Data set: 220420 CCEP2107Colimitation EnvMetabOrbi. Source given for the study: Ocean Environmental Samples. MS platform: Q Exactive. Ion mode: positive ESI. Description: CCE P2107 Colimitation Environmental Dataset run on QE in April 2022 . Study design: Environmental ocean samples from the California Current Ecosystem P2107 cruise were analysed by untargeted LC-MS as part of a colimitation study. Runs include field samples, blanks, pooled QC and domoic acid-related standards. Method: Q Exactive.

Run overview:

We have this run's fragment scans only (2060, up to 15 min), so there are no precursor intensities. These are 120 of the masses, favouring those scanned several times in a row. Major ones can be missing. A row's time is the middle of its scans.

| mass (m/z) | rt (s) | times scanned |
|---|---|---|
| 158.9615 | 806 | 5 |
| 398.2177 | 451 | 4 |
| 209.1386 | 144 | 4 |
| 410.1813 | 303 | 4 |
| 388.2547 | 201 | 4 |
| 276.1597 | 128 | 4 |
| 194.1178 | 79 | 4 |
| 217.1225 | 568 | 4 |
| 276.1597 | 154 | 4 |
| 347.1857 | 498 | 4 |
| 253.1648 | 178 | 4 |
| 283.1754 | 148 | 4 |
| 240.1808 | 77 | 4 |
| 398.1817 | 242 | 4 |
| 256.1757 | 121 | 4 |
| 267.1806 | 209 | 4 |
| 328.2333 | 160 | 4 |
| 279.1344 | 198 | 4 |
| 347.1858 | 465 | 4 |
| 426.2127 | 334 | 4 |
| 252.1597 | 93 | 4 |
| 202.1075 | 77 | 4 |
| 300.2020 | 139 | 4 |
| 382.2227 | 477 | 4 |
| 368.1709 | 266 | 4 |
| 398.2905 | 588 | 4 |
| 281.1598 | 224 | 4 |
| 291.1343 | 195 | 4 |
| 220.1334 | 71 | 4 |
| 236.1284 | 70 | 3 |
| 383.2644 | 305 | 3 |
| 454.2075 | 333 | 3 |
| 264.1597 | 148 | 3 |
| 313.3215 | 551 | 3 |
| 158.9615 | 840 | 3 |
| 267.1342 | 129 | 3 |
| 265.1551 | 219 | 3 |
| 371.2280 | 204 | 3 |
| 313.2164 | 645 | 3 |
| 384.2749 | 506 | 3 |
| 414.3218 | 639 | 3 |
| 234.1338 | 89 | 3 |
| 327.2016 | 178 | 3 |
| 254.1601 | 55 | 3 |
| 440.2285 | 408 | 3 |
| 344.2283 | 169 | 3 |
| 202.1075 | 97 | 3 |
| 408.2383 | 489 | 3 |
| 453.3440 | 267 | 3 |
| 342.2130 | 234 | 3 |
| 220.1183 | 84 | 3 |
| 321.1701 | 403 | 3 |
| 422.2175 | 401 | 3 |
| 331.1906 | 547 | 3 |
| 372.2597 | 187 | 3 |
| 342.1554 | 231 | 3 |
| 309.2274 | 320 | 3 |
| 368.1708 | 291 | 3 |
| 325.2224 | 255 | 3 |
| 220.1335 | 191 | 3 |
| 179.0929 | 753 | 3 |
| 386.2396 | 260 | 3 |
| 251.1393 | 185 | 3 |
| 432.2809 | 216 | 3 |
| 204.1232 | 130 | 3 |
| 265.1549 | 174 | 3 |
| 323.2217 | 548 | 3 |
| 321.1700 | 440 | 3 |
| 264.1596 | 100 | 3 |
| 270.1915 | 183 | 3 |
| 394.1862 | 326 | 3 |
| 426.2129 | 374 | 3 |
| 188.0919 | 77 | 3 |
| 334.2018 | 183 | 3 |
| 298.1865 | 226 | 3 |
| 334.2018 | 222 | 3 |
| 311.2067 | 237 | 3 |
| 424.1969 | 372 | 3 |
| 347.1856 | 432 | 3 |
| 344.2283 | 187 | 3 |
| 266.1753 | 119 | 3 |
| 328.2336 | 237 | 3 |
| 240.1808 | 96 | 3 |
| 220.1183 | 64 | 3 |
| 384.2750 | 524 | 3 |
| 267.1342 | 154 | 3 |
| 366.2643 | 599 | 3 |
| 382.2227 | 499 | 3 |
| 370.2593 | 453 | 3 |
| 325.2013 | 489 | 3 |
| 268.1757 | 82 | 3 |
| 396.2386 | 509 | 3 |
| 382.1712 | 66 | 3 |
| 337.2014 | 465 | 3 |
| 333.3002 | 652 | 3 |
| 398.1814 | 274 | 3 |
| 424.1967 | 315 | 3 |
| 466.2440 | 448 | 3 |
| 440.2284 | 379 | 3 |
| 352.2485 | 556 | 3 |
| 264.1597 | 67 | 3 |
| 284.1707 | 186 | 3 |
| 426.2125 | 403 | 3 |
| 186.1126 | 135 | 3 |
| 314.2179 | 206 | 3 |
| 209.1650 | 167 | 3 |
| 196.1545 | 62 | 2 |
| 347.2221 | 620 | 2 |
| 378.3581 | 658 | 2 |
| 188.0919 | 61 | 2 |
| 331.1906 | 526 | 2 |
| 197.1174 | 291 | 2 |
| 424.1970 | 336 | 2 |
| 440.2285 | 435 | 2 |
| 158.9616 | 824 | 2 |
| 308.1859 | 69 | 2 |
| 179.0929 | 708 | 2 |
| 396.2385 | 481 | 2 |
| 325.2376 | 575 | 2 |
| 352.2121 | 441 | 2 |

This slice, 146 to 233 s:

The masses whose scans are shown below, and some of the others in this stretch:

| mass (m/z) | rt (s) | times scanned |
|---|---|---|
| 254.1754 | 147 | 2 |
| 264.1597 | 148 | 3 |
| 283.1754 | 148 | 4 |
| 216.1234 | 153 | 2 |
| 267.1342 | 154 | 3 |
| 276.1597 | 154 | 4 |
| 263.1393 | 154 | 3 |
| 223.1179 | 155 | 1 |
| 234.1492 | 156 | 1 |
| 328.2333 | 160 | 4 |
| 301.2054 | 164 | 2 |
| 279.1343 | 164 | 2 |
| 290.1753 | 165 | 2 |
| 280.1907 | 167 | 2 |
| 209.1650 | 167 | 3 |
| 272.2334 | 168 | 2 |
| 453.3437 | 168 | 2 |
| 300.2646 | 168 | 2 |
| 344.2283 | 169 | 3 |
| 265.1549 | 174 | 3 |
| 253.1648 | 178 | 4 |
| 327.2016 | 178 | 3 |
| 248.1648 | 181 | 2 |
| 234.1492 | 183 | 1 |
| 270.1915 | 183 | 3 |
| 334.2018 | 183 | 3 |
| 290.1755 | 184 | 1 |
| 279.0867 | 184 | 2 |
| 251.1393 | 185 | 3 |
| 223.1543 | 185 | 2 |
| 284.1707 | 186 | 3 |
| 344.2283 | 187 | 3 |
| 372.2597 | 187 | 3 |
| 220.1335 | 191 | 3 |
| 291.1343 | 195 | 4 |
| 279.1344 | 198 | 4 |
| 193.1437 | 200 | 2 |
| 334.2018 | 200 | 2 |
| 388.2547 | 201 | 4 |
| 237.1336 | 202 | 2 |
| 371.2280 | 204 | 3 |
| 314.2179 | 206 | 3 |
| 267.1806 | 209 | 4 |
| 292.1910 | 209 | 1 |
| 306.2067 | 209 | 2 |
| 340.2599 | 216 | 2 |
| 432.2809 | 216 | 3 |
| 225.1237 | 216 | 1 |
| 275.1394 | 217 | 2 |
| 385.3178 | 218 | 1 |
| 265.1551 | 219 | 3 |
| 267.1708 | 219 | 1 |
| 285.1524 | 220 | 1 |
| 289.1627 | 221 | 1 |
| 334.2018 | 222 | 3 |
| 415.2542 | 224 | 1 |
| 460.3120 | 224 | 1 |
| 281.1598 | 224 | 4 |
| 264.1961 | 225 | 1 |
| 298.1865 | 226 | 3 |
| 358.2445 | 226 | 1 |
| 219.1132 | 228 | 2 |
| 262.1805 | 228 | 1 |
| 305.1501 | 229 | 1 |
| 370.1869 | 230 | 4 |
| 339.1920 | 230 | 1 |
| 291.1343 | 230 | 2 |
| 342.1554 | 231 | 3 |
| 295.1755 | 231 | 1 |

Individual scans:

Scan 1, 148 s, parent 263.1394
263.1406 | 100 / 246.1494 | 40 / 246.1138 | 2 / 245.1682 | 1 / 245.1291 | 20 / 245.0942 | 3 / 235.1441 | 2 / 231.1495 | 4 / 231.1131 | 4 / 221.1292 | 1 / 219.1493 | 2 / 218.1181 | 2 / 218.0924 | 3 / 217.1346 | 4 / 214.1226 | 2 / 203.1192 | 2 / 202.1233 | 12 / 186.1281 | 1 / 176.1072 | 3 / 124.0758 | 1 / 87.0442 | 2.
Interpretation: Ion formula C14H19N2O3+; adduct and structure open.

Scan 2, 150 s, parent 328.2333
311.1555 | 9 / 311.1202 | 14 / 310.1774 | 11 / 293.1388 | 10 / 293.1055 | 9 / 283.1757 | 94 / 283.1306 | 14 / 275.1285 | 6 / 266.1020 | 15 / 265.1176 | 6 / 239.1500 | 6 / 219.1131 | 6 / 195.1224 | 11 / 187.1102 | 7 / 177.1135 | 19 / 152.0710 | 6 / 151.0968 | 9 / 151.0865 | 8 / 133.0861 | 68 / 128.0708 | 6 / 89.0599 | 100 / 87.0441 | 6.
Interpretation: [M+NH4]+ of C14H30O7; best candidate, uncertain: CCOCCOCCOCCOCCOCCOCCO. (p = 0.58).
Possible structures for C14H30O7 [M+NH4]+ (probability): 0.58 CCOCCOCCOCCOCCOCCOCCO; 0.42 none of these
Peak assignments: 87.0441: C4H7O2+; 89.0599: C4H9O2+; 133.0861: C6H13O3+; 151.0968: C6H15O4+; 152.0710: C8H10NO2+; 195.1224: C8H19O5+; 239.1500: C10H23O6+ (C4H11NO lost); 283.1757: C12H27O7+ (C2H7N lost)

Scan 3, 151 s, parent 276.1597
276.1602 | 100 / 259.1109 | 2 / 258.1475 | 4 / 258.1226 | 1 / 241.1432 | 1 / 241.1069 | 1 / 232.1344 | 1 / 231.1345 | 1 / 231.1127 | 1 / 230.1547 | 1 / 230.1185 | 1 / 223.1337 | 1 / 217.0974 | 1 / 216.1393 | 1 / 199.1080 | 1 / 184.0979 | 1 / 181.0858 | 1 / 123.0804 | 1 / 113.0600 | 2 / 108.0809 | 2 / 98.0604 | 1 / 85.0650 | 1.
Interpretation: Ion C16H22NO3+, likely [M+H]+ of C16H21NO3; structure open. (p = 0.73).
Possible structures for C16H21NO3 [M+H]+ (probability): 0.14 Annotine, CC12CC34C5CCCN3CC=CC4(O)C1CC5OC2=O; 0.86 none of these
Peak assignments: 85.0650: C5H9O+; 98.0604: C5H8NO+; 108.0809: C7H10N+; 113.0600: C6H9O2+; 123.0804: C8H11O+; 181.0858: C10H13O3+ (C6H9N lost); 184.0979: C9H14NO3+ (C7H8 lost); 216.1393: C14H18NO+ (C2H4O2 lost); 223.1337: C13H19O3+ (C3H3N lost); 230.1185: C14H16NO2+ (C2H6O lost); 230.1547: C15H20NO+ (CH2O2 lost); 232.1344: C14H18NO2+ (C2H4O lost); 276.1602: precursor

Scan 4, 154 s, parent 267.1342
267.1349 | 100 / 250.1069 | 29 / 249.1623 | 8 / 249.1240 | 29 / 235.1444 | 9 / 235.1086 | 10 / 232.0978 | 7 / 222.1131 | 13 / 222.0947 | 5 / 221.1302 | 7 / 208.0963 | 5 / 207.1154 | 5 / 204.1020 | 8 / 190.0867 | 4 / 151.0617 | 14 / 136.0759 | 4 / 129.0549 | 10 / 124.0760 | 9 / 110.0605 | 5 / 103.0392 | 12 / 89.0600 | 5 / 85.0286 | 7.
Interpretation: Ion formula C13H19N2O4+; adduct and structure open. (p = 0.91).
Peak assignments: 85.0286: C4H5O2+; 89.0600: C4H9O2+; 103.0392: C4H7O3+; 110.0605: C6H8NO+; 124.0760: C7H10NO+; 129.0549: C6H9O3+; 136.0759: C8H10NO+; 190.0867: C11H12NO2+ (C2H7NO2 lost); 204.1020: C12H14NO2+ (CH5NO2 lost); 208.0963: C11H14NO3+ (C2H5NO lost); 222.1131: C12H16NO3+ (CH3NO lost); 232.0978: C13H14NO3+ (H2O + NH3 lost); 235.1086: C12H15N2O3+ (CH4O lost); 249.1240: C13H17N2O3+ (H2O lost); 250.1069: C13H16NO4+ (NH3 lost); 267.1349: precursor

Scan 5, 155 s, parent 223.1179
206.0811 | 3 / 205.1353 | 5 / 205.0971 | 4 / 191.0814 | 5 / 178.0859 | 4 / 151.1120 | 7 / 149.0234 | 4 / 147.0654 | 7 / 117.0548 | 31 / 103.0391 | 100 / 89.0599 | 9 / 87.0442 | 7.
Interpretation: Ion C9H19O6+, likely [M+H]+ of C9H18O6; structure open. (p = 0.97). Likely class: Carboxylic acids and derivatives.
Peak assignments: 87.0442: C4H7O2+; 89.0599: C4H9O2+; 103.0391: C4H7O3+; 117.0548: C5H9O3+; 147.0654: C6H11O4+ (C3H8O2 lost)

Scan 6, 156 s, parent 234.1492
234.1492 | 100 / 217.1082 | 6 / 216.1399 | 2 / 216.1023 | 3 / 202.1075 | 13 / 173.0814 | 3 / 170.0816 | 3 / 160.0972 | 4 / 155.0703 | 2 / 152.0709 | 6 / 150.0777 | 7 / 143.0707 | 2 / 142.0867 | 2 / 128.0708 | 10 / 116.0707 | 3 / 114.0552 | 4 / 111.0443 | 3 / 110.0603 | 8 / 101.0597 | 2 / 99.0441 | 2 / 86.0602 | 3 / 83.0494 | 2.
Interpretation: Ion formula C14H20NO2+; adduct and structure open. (p = 0.99).
Peak assignments: 83.0494: C5H7O+; 86.0602: C4H8NO+; 99.0441: C5H7O2+; 101.0597: C5H9O2+; 110.0603: C6H8NO+; 111.0443: C6H7O2+; 114.0552: C5H8NO2+; 116.0707: C5H10NO2+; 128.0708: C6H10NO2+; 142.0867: C7H12NO2+ (C7H8 lost); 152.0709: C8H10NO2+ (C6H10 lost); 234.1492: precursor

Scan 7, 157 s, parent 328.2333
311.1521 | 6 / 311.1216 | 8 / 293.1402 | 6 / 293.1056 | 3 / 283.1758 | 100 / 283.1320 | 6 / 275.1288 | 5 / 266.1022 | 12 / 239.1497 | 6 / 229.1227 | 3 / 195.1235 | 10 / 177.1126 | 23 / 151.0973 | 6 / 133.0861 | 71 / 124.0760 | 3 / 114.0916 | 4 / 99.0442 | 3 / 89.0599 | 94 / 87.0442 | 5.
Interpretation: [M+NH4]+ of C14H30O7; best candidate, uncertain: CCOCCOCCOCCOCCOCCOCCO. (p = 0.60).
Possible structures for C14H30O7 [M+NH4]+ (probability): 0.60 CCOCCOCCOCCOCCOCCOCCO; 0.40 none of these
Peak assignments: 87.0442: C4H7O2+; 89.0599: C4H9O2+; 133.0861: C6H13O3+; 151.0973: C6H15O4+; 177.1126: C8H17O4+; 195.1235: C8H19O5+; 239.1497: C10H23O6+ (C4H11NO lost); 283.1758: C12H27O7+ (C2H7N lost)

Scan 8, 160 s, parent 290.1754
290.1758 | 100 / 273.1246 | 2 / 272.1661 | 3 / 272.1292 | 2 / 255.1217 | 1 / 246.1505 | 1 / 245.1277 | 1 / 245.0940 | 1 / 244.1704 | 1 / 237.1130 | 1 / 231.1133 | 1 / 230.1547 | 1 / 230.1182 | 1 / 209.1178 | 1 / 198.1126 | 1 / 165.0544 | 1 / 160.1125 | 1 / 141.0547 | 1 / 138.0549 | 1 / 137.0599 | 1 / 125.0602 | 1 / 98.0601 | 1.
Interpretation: Ion formula C17H24NO3+; adduct and structure open. (p = 0.94).
Peak assignments: 98.0601: C5H8NO+; 125.0602: C7H9O2+; 137.0599: C8H9O2+; 138.0549: C7H8NO2+; 141.0547: C7H9O3+; 160.1125: C11H14N+; 165.0544: C9H9O3+; 198.1126: C10H16NO3+ (C7H8 lost); 209.1178: C12H17O3+ (C5H7N lost); 230.1182: C14H16NO2+ (C3H8O lost); 230.1547: C15H20NO+ (C2H4O2 lost); 244.1704: C16H22NO+ (CH2O2 lost); 290.1758: precursor

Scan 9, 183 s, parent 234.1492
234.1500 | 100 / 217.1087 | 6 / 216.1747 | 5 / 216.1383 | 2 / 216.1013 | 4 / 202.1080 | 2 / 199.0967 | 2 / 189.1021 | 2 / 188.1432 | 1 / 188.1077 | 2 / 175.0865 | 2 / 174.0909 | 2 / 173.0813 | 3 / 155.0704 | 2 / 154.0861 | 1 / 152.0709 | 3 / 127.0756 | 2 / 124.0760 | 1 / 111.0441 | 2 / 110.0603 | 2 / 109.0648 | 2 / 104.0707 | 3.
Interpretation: Tentative composition C14H20NO2+. (p = 0.81).
Peak assignments: 104.0707: C4H10NO2+; 109.0648: C7H9O+; 110.0603: C6H8NO+; 111.0441: C6H7O2+; 124.0760: C7H10NO+; 127.0756: C7H11O2+; 152.0709: C8H10NO2+ (C6H10 lost); 154.0861: C8H12NO2+ (C6H8 lost); 174.0909: C11H12NO+ (C3H8O lost); 188.1077: C12H14NO+ (C2H6O lost); 188.1432: C13H18N+ (CH2O2 lost); 216.1383: C14H18NO+ (H2O lost); 234.1500: precursor

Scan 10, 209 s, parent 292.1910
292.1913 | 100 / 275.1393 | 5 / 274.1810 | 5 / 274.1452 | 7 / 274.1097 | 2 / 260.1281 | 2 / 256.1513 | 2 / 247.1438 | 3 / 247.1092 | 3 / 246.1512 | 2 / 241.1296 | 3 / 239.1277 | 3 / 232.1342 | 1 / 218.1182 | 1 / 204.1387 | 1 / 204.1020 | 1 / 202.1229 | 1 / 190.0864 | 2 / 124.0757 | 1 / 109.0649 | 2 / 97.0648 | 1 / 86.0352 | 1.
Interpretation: Tentative composition C17H26NO3+.

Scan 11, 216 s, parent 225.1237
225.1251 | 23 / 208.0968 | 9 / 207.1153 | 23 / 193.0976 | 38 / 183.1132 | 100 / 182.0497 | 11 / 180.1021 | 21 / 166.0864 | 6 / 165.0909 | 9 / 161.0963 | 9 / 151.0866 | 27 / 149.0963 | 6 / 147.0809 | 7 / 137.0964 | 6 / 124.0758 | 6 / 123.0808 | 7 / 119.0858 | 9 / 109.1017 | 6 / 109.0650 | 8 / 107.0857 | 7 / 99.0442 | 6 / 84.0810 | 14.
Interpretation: Ion C11H17N2O3+, likely [M+H]+ of C11H16N2O3; structure open. (p = 0.84).
Peak assignments: 84.0810: C5H10N+; 99.0442: C5H7O2+; 107.0857: C8H11+; 109.0650: C7H9O+; 109.1017: C8H13+; 119.0858: C9H11+; 123.0808: C8H11O+; 124.0758: C7H10NO+; 137.0964: C9H13O+ (C2H4N2O2 lost); 147.0809: C10H11O+ (CH6N2O2 lost); 149.0963: C10H13O+ (CH4N2O2 lost); 151.0866: C8H11N2O+ (C3H6O2 lost); 165.0909: C10H13O2+ (CH4N2O lost); 166.0864: C9H12NO2+ (C2H5NO lost); 180.1021: C10H14NO2+ (CH3NO lost); 183.1132: C9H15N2O2+ (C2H2O lost); 193.0976: C10H13N2O2+ (CH4O lost); 208.0968: C11H14NO3+ (NH3 lost); 225.1251: precursor

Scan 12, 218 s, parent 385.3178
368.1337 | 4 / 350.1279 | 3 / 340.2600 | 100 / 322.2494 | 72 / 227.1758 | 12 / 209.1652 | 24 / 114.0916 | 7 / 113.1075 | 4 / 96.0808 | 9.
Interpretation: Precursor loses C2H7N to 340.2600. Small ions: 114.0916 C6H12NO+, 96.0808 C6H10N+. Tentative formulas, best first: C20H41N4O3+, score 0.39. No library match.

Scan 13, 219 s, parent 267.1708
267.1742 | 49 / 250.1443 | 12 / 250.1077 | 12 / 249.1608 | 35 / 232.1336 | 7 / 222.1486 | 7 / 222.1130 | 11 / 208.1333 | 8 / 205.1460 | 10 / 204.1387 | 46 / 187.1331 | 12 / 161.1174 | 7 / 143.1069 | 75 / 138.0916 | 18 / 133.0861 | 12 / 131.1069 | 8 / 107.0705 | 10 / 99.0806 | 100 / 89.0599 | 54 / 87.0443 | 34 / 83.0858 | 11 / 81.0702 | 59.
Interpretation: Ion formula C14H23N2O3+; adduct and structure open. (p = 0.99).
Peak assignments: 81.0702: C6H9+; 83.0858: C6H11+; 87.0443: C4H7O2+; 99.0806: C6H11O+; 107.0705: C4H11O3+; 131.1069: C7H15O2+; 138.0916: C8H12NO+; 143.1069: C8H15O2+; 161.1174: C8H17O3+; 187.1331: C10H19O3+ (C4H4N2 lost); 204.1387: C13H18NO+ (CH5NO2 lost); 205.1460: C13H19NO+•; 208.1333: C12H18NO2+ (C2H5NO lost); 222.1130: C12H16NO3+ (C2H7N lost); 222.1486: C13H20NO2+ (CH3NO lost); 232.1336: C14H18NO2+ (H2O + NH3 lost); 249.1608: C14H21N2O2+ (H2O lost); 250.1443: C14H20NO3+ (NH3 lost)

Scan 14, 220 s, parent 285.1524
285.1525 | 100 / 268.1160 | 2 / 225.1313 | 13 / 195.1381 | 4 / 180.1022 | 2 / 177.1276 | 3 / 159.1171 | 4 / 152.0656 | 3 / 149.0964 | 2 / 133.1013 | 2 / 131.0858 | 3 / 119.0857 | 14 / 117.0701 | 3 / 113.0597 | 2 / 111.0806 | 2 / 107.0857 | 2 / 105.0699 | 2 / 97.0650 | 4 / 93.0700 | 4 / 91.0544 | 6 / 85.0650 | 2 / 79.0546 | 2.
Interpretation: Tentative composition C15H25O3S+. (p = 0.85).
Peak assignments: 79.0546: C6H7+; 85.0650: C5H9O+; 91.0544: C7H7+; 93.0700: C7H9+; 97.0650: C6H9O+; 105.0699: C8H9+; 107.0857: C8H11+; 111.0806: C7H11O+; 113.0597: C6H9O2+; 117.0701: C9H9+; 119.0857: C9H11+; 131.0858: C10H11+; 133.1013: C10H13+; 149.0964: C10H13O+; 152.0656: C9H12S+•; 159.1171: C12H15+; 177.1276: C12H17O+; 195.1381: C12H19O2+ (C3H6OS lost); 225.1313: C13H21OS+ (C2H4O2 lost); 285.1525: precursor

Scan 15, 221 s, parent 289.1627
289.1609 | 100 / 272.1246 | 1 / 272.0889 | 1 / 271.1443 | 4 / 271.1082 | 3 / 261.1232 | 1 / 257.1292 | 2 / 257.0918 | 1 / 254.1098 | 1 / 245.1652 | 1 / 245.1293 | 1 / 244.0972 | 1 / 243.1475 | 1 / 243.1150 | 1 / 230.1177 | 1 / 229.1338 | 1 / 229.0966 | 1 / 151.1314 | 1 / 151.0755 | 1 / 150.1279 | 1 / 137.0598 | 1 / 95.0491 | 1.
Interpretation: Ion formula C12H26NaO6+; adduct and structure open. Another ion of the same compound would help confirm this.

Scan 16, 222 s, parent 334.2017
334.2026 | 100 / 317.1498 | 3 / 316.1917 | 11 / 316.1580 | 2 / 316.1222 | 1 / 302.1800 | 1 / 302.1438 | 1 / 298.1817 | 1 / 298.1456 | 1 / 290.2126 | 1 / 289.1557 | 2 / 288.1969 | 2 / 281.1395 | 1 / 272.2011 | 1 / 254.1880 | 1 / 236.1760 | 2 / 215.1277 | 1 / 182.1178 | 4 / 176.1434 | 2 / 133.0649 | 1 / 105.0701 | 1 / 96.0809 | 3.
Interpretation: Ion C19H28NO4+, likely [M+H]+ of C19H27NO4; structure open. (p = 0.88).
Possible structures for C19H27NO4 [M+H]+ (probability): 0.46 Drotebanol, COc1ccc2c(c1OC)C13CCN(C)C(C2)C1(O)CCC(O)C3; 0.03 Methiosetin, CC(O)C1C(=O)C(=C(O)C2C(C)C=CC3CCCCC32)C(=O)N1C; 0.51 none of these
Peak assignments: 96.0809: C6H10N+; 105.0701: C8H9+; 133.0649: C9H9O+; 176.1434: C12H18N+; 182.1178: C10H16NO2+; 215.1277: C11H19O4+; 272.2011: C18H26NO+ (CH2O3 lost); 288.1969: C18H26NO2+ (CH2O2 lost); 290.2126: C18H28NO2+ (CO2 lost); 316.1917: C19H26NO3+ (H2O lost); 334.2026: precursor

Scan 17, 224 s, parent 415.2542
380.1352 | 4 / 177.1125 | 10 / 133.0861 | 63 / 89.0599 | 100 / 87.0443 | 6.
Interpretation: [M+H]+ of C18H38O10, probably Nonaethylene glycol, OCCOCCOCCOCCOCCOCCOCCOCCOCCO. (p = 0.90). Likely class: Organooxygen compounds.
Possible structures for C18H38O10 [M+H]+ (probability): 0.90 Nonaethylene glycol, OCCOCCOCCOCCOCCOCCOCCOCCOCCO; 0.10 none of these
Peak assignments: 87.0443: C4H7O2+; 89.0599: C4H9O2+ (piece *CCOCCO); 133.0861: C6H13O3+ (piece *CCOCCOCCO); 177.1125: C8H17O4+ (piece *CCOCCOCCOCCO)

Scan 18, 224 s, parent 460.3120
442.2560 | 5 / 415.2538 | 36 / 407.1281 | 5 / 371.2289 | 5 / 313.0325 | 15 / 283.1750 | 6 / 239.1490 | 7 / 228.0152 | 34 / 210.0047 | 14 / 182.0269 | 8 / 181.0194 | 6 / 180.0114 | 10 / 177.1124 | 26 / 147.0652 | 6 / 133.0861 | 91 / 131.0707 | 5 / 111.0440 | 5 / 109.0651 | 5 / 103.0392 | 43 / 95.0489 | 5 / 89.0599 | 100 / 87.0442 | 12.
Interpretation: [M+NH4]+ of C20H42O10; best candidate, uncertain: PEG-10EO, CCOCCOCCOCCOCCOCCOCCOCCOCCOCCO. (p = 0.50). Likely class: Organooxygen compounds.
Possible structures for C20H42O10 [M+NH4]+ (probability): 0.50 PEG-10EO, CCOCCOCCOCCOCCOCCOCCOCCOCCOCCO; 0.50 none of these
Peak assignments: 87.0442: C4H7O2+; 89.0599: C4H9O2+; 95.0489: C6H7O+; 103.0392: C4H7O3+; 109.0651: C7H9O+; 111.0440: C6H7O2+; 131.0707: C6H11O3+; 133.0861: C6H13O3+; 147.0652: C6H11O4+; 177.1124: C8H17O4+; 239.1490: C10H23O6+; 283.1750: C12H27O7+; 371.2289: C16H35O9+ (C4H11NO lost); 415.2538: C18H39O10+ (C2H7N lost)

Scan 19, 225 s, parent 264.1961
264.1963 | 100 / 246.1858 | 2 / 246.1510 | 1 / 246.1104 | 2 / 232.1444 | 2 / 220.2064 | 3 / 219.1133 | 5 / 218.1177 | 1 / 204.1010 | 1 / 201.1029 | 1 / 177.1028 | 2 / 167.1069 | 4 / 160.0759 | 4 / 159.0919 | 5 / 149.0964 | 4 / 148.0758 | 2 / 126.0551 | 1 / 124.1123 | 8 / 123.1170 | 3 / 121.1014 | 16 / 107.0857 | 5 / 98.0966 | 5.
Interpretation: Ion formula C16H26NO2+; adduct and structure open. (p = 1.00).
Peak assignments: 98.0966: C6H12N+; 107.0857: C8H11+; 121.1014: C9H13+; 123.1170: C9H15+; 124.1123: C8H14N+; 126.0551: C6H8NO2+; 148.0758: C9H10NO+; 149.0964: C10H13O+; 167.1069: C10H15O2+ (C6H11N lost); 220.2064: C15H26N+ (CO2 lost); 246.1858: C16H24NO+ (H2O lost); 264.1963: precursor

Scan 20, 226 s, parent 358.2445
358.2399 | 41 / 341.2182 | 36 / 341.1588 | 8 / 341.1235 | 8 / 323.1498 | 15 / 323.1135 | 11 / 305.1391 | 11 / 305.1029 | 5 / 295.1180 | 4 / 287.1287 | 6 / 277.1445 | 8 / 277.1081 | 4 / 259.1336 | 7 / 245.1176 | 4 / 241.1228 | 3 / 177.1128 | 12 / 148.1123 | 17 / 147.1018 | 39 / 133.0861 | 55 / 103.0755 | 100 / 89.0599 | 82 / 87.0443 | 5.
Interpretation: [M+NH4]+ of C15H32O8; a weak lead is COCCOCCOCCOCCOCCOCCOCCO or something close to it. (p = 0.51). Likely class: Organooxygen compounds.
Possible structures for C15H32O8 [M+NH4]+ (probability): 0.40 COCCOCCOCCOCCOCCOCCOCCO; 0.60 none of these
Peak assignments: 87.0443: C4H7O2+; 89.0599: C4H9O2+; 103.0755: C5H11O2+; 133.0861: C6H13O3+; 147.1018: C7H15O3+; 177.1128: C8H17O4+; 341.2182: C15H33O8+ (NH3 lost); 358.2399: precursor

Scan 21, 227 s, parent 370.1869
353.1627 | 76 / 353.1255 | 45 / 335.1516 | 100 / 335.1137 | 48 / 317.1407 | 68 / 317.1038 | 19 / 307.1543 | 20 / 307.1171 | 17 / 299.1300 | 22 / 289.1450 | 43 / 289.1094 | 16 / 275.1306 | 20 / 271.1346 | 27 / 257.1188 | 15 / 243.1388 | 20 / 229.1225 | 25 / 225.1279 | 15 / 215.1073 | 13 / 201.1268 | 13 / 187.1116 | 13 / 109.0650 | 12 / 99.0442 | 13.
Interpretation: Ion formula C18H28NO7+; adduct and structure open. A better scan would help confirm this.

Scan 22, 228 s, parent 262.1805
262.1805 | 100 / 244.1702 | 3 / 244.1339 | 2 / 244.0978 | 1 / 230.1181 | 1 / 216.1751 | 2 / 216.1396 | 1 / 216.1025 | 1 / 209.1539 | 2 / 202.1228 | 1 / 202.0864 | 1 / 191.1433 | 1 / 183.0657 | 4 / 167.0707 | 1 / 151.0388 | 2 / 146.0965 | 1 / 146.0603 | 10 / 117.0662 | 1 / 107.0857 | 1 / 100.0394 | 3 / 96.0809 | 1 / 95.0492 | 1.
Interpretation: Ion formula C16H24NO2+; adduct and structure open. (p = 0.97).
Peak assignments: 95.0492: C6H7O+; 96.0809: C6H10N+; 100.0394: C4H6NO2+; 107.0857: C8H11+; 146.0603: C9H8NO+; 146.0965: C10H12N+; 191.1433: C13H19O+ (C3H5NO lost); 202.1228: C13H16NO+ (C3H8O lost); 209.1539: C13H21O2+ (C3H3N lost); 216.1751: C15H22N+ (CH2O2 lost); 244.1702: C16H22NO+ (H2O lost); 262.1805: precursor

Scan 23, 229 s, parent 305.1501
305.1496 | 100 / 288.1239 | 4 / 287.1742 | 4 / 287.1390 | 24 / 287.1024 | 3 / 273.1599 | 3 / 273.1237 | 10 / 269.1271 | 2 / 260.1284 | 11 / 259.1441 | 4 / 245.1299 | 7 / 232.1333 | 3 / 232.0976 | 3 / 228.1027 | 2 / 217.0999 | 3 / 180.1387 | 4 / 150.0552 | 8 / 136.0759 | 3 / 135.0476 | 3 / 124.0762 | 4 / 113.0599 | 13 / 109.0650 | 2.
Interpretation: Ion C16H21N2O4+, likely [M+H]+ of C16H20N2O4; structure open. (p = 0.83).
Peak assignments: 109.0650: C7H9O+; 113.0599: C6H9O2+; 124.0762: C7H10NO+; 136.0759: C8H10NO+; 150.0552: C8H8NO2+; 180.1387: C11H18NO+; 228.1027: C14H14NO2+ (C2H7NO2 lost); 232.0976: C13H14NO3+ (C3H7NO lost); 232.1333: C14H18NO2+ (C2H3NO2 lost); 259.1441: C15H19N2O2+ (CH2O2 lost); 260.1284: C15H18NO3+ (CH3NO lost); 273.1237: C15H17N2O3+ (CH4O lost); 287.1390: C16H19N2O3+ (H2O lost); 288.1239: C16H18NO4+ (NH3 lost); 305.1496: precursor

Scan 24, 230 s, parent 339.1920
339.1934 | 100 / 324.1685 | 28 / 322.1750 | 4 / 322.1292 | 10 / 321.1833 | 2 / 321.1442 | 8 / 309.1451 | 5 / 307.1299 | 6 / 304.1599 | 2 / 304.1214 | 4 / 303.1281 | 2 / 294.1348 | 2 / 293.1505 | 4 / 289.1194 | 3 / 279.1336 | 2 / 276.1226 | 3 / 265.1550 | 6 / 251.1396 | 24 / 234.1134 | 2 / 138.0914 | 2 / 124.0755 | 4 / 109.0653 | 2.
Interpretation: Tentative composition C17H27N2O5+. A better scan would help confirm this. (p = 0.77).
Peak assignments: 109.0653: C7H9O+; 124.0755: C7H10NO+; 138.0914: C8H12NO+; 234.1134: C13H16NO3+; 251.1396: C13H19N2O3+ (C4H8O2 lost); 265.1550: C14H21N2O3+ (C3H6O2 lost); 276.1226: C15H18NO4+; 279.1336: C14H19N2O4+ (C3H8O lost); 293.1505: C15H21N2O4+ (C2H6O lost); 294.1348: C15H20NO5+ (C2H7N lost); 309.1451: C15H21N2O5+ (C2H6 lost); 324.1685: C16H24N2O5+•; 339.1934: precursor

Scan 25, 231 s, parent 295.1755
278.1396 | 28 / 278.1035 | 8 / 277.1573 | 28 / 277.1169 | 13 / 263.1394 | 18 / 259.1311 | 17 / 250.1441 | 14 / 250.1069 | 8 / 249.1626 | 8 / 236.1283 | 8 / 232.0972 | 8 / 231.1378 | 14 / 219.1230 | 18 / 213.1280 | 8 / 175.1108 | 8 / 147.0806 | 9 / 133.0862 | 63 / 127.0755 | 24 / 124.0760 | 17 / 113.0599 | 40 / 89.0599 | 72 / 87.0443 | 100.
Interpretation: Small ions: 133.0862 C6H13O3+, 124.0760 C7H10NO+, 89.0599 C4H9O2+, 87.0443 C4H7O2+. Tentative formulas, best first: C13H27O7+, score 0.43. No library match.

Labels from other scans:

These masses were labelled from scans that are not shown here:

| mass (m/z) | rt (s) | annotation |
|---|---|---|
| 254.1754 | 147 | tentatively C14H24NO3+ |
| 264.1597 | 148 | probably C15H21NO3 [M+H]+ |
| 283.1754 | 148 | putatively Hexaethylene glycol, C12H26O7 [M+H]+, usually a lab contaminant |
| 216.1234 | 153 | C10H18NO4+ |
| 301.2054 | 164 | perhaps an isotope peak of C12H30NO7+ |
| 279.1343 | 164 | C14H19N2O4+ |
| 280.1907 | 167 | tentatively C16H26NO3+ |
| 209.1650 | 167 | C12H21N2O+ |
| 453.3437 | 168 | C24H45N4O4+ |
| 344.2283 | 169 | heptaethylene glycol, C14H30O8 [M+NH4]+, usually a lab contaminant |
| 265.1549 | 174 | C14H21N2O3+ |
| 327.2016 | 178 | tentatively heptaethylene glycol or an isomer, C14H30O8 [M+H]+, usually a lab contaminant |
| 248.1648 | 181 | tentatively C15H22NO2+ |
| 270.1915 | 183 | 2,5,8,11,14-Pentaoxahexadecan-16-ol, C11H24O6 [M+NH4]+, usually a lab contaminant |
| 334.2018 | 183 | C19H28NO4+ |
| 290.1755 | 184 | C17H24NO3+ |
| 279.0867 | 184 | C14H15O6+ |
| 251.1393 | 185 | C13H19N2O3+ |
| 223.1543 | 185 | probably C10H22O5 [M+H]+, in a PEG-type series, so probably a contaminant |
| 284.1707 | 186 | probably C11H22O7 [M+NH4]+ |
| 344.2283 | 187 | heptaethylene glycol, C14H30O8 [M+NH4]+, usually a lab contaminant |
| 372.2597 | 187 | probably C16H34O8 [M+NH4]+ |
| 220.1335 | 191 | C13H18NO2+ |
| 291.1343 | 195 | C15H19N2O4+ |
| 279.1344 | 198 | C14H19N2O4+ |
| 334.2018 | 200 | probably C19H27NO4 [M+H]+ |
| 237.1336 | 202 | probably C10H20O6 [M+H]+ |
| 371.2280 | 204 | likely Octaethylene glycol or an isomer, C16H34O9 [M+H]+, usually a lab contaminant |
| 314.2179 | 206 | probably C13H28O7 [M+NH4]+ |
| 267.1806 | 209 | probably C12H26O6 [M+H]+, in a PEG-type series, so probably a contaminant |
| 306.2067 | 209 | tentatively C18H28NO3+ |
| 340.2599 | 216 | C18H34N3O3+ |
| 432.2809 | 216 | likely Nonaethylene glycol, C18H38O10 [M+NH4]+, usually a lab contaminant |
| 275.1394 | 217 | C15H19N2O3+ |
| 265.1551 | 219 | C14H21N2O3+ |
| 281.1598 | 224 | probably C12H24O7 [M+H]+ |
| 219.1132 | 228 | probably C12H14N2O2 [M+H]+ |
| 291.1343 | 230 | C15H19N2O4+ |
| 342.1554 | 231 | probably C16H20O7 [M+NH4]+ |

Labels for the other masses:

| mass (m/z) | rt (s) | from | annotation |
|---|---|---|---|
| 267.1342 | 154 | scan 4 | C13H19N2O4+ |
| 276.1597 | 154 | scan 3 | probably C16H21NO3 [M+H]+ |
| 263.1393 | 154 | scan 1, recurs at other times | probably C14H19N2O3+ (perhaps background, or a peak's tail) |
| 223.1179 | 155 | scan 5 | probably C9H18O6 [M+H]+ |
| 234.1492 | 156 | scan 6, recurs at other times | C14H20NO2+ (perhaps background, or a peak's tail) |
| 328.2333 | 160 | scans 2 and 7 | tentatively CCOCCOCCOCCOCCOCCOCCO, C14H30O7 [M+NH4]+, usually a lab contaminant |
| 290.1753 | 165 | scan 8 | C17H24NO3+ |
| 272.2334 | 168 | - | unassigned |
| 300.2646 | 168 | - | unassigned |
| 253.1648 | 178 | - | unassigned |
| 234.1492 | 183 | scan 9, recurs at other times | tentatively C14H20NO2+ (perhaps background, or a peak's tail) |
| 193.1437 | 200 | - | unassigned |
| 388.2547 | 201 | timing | probably [M+NH4]+ of the molecule that gives 371.2280 (likely Octaethylene glycol or an isomer), usually a lab contaminant |
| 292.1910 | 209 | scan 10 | tentatively C17H26NO3+ |
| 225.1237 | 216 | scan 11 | probably C11H16N2O3 [M+H]+ |
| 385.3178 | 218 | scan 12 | unassigned |
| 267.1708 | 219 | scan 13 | C14H23N2O3+ |
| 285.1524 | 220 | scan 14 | tentatively C15H25O3S+ |
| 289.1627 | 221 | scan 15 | probably C12H26NaO6+ |
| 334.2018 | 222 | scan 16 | probably C19H27NO4 [M+H]+ |
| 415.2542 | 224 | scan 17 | likely Nonaethylene glycol, C18H38O10 [M+H]+, usually a lab contaminant |
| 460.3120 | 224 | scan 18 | tentatively PEG-10EO, C20H42O10 [M+NH4]+, usually a lab contaminant |
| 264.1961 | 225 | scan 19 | C16H26NO2+ |
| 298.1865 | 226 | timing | probably [M+NH4]+ of the molecule that gives 281.1598 (C12H24O7) |
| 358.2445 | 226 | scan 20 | tentatively COCCOCCOCCOCCOCCOCCOCCO or an isomer, C15H32O8 [M+NH4]+, usually a lab contaminant |
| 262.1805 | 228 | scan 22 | C16H24NO2+ |
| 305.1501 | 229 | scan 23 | probably C16H20N2O4 [M+H]+ |
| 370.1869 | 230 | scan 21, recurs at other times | probably C18H28NO7+ (perhaps background, or a peak's tail) |
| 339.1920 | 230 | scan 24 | tentatively C17H27N2O5+ |
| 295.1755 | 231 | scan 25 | unassigned |

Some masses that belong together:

- At 204 s, 2 masses probably come from one molecule, likely Octaethylene glycol or an isomer (C16H34O9), usually a lab contaminant: 371.2280 [M+H]+ and 388.2547 [M+NH4]+.
- At 224 s, 2 masses probably come from one molecule, C12H24O7: 281.1598 [M+H]+ and 298.1865 [M+NH4]+.